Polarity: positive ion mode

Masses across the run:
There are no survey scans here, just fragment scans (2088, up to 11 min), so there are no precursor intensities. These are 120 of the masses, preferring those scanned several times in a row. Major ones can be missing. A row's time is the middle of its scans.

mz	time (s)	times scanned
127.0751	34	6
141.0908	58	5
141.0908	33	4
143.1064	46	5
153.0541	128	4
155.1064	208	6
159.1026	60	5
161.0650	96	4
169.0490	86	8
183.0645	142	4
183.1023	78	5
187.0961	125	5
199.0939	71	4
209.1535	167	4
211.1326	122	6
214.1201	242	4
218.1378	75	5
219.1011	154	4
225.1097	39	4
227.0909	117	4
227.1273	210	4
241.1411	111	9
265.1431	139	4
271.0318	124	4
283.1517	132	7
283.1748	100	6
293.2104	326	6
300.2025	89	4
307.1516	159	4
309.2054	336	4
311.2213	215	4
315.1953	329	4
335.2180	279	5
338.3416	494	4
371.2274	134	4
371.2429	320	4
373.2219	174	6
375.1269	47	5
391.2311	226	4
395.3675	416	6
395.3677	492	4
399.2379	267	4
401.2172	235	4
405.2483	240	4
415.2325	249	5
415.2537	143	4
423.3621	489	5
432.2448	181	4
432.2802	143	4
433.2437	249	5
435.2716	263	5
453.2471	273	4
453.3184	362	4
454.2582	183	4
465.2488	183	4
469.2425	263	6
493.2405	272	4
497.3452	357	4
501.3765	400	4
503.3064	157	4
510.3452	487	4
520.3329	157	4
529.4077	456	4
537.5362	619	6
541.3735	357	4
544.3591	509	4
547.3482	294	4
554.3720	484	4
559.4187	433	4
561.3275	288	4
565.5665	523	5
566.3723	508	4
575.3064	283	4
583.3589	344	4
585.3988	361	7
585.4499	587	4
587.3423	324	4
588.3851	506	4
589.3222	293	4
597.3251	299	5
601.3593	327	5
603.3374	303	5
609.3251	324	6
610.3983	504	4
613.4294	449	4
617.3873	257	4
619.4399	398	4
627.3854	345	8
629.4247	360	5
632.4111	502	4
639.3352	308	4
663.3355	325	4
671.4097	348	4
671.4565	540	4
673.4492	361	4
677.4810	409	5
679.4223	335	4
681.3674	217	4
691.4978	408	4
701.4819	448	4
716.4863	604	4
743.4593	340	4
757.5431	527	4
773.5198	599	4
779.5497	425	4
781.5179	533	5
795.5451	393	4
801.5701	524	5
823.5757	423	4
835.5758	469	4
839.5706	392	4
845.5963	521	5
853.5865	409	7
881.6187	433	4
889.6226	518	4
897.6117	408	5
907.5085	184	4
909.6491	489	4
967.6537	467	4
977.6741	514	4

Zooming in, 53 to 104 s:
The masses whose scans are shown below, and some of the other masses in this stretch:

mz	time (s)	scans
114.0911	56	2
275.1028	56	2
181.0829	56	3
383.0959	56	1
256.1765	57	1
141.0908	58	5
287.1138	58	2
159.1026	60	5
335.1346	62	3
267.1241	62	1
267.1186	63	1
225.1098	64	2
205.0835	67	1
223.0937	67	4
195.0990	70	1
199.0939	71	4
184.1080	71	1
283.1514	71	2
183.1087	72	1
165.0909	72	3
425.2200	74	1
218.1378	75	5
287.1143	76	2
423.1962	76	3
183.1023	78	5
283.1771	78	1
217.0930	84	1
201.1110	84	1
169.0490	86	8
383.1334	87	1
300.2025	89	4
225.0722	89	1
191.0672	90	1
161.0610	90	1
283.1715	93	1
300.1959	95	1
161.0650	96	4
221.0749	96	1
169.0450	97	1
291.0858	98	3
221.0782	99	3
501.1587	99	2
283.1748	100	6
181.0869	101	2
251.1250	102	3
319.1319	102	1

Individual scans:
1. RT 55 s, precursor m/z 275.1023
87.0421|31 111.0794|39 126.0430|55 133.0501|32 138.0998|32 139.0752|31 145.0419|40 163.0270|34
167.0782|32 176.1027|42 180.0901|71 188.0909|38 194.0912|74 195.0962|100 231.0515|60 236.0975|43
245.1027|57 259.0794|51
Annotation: No annotation.

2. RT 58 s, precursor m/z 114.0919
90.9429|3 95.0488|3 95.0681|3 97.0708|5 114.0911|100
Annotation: Ion formula C6H12NO+; adduct and structure open. This scan alone may not settle the call.

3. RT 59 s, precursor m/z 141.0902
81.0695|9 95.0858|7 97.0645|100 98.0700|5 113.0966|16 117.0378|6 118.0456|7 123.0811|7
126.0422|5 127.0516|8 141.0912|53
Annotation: Best ion formula, uncertain: C8H13O2+. This scan alone may not settle the call. (p = 0.84).
Fragment ions: 81.0695: C6H9+ (loss of C2H4O2) | 95.0858: C7H11+ (loss of CH2O2) | 97.0645: C6H9O+ (loss of C2H4O) | 113.0966: C7H13O+ (loss of CO) | 123.0811: C8H11O+ (loss of H2O) | 141.0912: C8H13O2+ precursor

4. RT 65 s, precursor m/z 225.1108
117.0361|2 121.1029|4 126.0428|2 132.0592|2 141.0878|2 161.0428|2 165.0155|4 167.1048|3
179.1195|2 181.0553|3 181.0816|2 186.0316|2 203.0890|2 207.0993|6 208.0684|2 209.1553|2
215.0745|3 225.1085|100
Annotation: Precursor loses H2O to 207.0993.

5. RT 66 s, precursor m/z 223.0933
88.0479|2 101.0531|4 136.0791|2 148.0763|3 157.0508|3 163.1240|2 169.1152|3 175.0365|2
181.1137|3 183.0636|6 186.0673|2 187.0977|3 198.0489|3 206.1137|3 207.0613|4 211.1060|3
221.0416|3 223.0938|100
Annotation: Best ion formula, uncertain: C10H16NaO4+. This scan alone may not settle the call.

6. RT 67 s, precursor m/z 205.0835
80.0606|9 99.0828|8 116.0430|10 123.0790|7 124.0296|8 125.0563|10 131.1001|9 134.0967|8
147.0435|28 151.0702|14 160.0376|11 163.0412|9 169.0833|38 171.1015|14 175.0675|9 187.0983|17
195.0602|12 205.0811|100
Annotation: No annotation.

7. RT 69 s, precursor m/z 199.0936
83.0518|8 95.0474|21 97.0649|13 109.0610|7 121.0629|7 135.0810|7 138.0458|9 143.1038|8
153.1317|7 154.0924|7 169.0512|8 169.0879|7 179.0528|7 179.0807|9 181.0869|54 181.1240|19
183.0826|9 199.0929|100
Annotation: Best ion formula, uncertain: C8H16NaO4+. Another ion of the same compound would help confirm this.

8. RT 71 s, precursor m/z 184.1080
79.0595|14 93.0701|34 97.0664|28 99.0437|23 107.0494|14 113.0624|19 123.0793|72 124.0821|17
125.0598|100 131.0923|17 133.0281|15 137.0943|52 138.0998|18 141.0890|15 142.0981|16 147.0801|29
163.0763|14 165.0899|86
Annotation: Likely formula C8H13N3O2 ([M+H]+, ion C8H14N3O2+). (p = 0.79).
Fragment ions: 93.0701: C7H9+ (loss of CH5N3O2) | 99.0437: C5H7O2+ (loss of C3H7N3) | 107.0494: C7H7O+ (loss of CH7N3O) | 125.0598: C7H9O2+ (loss of CH5N3) | 137.0943: C7H11N3+• | 142.0981: C6H12N3O+ (loss of C2H2O) | 165.0899: C8H11N3O+•

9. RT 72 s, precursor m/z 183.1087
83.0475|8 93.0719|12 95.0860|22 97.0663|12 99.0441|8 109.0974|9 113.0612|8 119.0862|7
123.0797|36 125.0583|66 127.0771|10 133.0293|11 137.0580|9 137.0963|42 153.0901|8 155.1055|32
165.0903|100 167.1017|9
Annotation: Unassigned.

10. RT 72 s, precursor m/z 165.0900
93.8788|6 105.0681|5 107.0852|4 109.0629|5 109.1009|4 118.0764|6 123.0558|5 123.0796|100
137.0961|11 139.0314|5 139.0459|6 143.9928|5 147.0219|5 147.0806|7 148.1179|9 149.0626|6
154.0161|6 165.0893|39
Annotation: Precursor loses C2H2O to 123.0796. By mass alone: 137.0961 C9H13O+.

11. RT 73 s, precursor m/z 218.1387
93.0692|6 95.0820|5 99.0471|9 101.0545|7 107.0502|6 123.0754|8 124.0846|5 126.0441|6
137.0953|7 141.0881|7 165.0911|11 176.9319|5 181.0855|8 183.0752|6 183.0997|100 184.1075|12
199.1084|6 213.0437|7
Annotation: Ion formula C10H20NO4+; adduct and structure open.

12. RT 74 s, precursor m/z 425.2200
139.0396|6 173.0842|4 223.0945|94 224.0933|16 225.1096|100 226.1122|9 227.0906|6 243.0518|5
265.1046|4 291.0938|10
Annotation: Best ion formula, uncertain: C23H29N4O4+. This scan alone may not settle the call. (p = 0.75).
Fragment ions: 139.0396: C7H7O3+ | 223.0945: C10H13N3O3+• | 224.0933: C14H12N2O+• | 225.1096: C10H15N3O3+•

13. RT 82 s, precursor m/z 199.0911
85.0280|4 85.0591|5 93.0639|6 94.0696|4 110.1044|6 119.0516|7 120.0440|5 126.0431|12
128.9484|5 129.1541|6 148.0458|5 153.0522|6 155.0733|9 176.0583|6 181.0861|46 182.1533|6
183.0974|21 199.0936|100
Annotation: Unknown.

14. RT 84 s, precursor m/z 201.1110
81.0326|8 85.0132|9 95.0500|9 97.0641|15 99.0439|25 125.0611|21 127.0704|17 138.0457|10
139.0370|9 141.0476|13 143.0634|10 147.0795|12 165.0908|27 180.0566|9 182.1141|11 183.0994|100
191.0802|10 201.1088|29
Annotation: Ion formula C10H17O4+; adduct and structure open. This scan alone may not settle the call.

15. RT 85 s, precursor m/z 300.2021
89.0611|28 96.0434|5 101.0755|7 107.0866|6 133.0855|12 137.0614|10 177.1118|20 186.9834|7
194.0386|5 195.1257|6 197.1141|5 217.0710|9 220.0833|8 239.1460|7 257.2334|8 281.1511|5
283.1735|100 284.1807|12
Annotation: [M+NH4]+ of C12H26O7; best candidate, uncertain: Hexaethylene glycol, OCCOCCOCCOCCOCCOCCO. This scan alone may not settle the call. (p = 0.52).
Fragment ions: 133.0855: C6H13O3+ | 283.1735: C12H27O7+ (loss of NH3)
Ranked candidates for C12H26O7 [M+NH4]+: Hexaethylene glycol, OCCOCCOCCOCCOCCOCCO, p=52% | other, p=48%

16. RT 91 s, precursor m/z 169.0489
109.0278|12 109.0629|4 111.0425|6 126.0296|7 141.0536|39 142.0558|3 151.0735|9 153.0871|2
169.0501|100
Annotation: Likely formula C8H8O4 ([M+H]+, ion C8H9O4+). This scan alone may not settle the call. (p = 0.84).
Fragment ions: 109.0278: C6H5O2+ (loss of C2H4O2) | 141.0536: C7H9O3+ (loss of CO) | 169.0501: C8H9O4+ precursor
Ranked candidates for C8H8O4 [M+H]+: 2,6-Dimethoxyquinone, COC1=CC(=O)C=C(OC)C1=O, p=9% | 2-acetyl-3,5-dihydroxy-4-methylcyclopenta-2,4-dien-1-one, CC(=O)C1=C(O)C(C)=C(O)C1=O, p=5% | 3-hydroxy-4-methoxy-6-oxocyclohexa-2,4-diene-1-carbaldehyde, COC1=CC(=O)C(C=O)C=C1O, p=4% | 2,5-dihydroxy-4-methoxybenzaldehyde, COc1cc(O)c(C=O)cc1O, p=3% | other, p=79%

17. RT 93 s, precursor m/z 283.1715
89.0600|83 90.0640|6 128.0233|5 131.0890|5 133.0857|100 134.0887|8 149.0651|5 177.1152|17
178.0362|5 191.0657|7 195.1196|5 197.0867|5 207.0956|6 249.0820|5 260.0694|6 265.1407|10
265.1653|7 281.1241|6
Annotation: By mass alone: 89.0600 C4H9O2+.

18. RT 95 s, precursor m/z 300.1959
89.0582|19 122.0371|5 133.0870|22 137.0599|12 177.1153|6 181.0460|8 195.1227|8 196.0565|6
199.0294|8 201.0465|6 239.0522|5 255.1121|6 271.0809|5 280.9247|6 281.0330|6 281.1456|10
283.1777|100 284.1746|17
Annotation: Best ion formula, uncertain: C19H26NO2+. Much of the strong signal is not assigned to this ion.

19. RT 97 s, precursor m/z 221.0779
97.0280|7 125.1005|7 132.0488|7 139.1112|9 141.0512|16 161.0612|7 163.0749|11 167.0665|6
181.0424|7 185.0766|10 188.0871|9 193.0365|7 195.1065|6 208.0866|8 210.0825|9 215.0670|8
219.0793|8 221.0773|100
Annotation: Best ion formula, uncertain: C10H14NaO4+. This scan alone may not settle the call.

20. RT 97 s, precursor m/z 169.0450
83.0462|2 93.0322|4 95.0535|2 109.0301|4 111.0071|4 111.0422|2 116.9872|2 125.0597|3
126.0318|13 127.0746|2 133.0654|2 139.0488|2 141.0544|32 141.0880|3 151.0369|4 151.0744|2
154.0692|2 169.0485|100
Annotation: No confident match or formula.

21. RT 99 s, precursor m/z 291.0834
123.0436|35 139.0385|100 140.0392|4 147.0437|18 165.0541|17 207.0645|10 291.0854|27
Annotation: Best ion formula, uncertain: C13H16NaO6+. This scan alone may not settle the call. (p = 0.74).
Fragment ions: 123.0436: C7H7O2+ | 139.0385: C7H7O3+ | 147.0437: C9H7O2+ | 165.0541: C9H9O3+ | 207.0645: C11H11O4+ (loss of C2H5NaO2) | 291.0854: C13H16NaO6+ precursor

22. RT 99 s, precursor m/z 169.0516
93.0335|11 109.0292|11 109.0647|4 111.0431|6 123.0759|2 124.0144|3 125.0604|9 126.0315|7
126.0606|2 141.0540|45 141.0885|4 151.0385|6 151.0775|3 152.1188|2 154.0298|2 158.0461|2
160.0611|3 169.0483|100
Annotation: Precursor loses C2H4O2 to 109.0292. By mass alone: 93.0335 C6H5O+.

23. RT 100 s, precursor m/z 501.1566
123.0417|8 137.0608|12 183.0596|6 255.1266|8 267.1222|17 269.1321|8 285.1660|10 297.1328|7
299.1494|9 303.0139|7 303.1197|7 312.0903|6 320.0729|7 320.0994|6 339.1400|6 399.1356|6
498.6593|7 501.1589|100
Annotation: Best ion formula, uncertain: C20H30NaO13+. This scan alone may not settle the call.

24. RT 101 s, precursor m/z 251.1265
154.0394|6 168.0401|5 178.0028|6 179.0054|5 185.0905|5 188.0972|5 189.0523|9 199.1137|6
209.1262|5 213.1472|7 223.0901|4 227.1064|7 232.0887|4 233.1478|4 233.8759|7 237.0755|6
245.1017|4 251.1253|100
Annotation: Best ion formula, uncertain: C12H20NaO4+. This scan alone may not settle the call.

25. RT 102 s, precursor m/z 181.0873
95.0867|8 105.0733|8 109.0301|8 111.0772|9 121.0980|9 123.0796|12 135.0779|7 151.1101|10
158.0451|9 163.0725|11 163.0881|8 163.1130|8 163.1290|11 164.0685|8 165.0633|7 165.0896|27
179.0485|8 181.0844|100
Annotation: Precursor loses C3H2O3 to 95.0867.

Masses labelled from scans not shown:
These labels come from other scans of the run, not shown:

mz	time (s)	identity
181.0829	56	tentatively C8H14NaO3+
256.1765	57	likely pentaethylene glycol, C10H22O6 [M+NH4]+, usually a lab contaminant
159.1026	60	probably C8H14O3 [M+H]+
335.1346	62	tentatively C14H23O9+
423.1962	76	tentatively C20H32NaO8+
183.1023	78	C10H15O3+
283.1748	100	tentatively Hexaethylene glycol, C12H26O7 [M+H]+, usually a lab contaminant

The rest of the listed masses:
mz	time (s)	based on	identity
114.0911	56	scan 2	probably C6H12NO+
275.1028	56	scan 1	not assigned
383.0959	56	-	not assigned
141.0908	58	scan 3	tentatively C8H13O2+
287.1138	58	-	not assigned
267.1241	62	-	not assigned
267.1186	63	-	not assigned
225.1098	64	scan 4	not assigned
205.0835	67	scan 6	not assigned
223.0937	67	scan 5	tentatively C10H16NaO4+
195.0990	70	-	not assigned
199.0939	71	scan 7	tentatively C8H16NaO4+
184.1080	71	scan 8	probably C8H13N3O2 [M+H]+
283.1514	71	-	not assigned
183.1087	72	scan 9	not assigned
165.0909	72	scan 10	not assigned
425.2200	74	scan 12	tentatively C23H29N4O4+
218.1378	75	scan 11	probably C10H20NO4+
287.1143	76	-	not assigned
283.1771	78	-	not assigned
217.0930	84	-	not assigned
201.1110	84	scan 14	probably C10H17O4+
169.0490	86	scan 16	probably C8H8O4 [M+H]+
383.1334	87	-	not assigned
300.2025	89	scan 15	tentatively Hexaethylene glycol, C12H26O7 [M+NH4]+, usually a lab contaminant
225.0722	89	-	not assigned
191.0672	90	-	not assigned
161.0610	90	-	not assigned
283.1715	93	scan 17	not assigned
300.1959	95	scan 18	tentatively C19H26NO2+ (the spectrum may be mixed)
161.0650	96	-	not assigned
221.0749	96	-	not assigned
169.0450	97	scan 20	not assigned
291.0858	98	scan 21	tentatively C13H16NaO6+
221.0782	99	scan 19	tentatively C10H14NaO4+
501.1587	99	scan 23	tentatively C20H30NaO13+
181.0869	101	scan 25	not assigned
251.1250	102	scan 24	tentatively C12H20NaO4+
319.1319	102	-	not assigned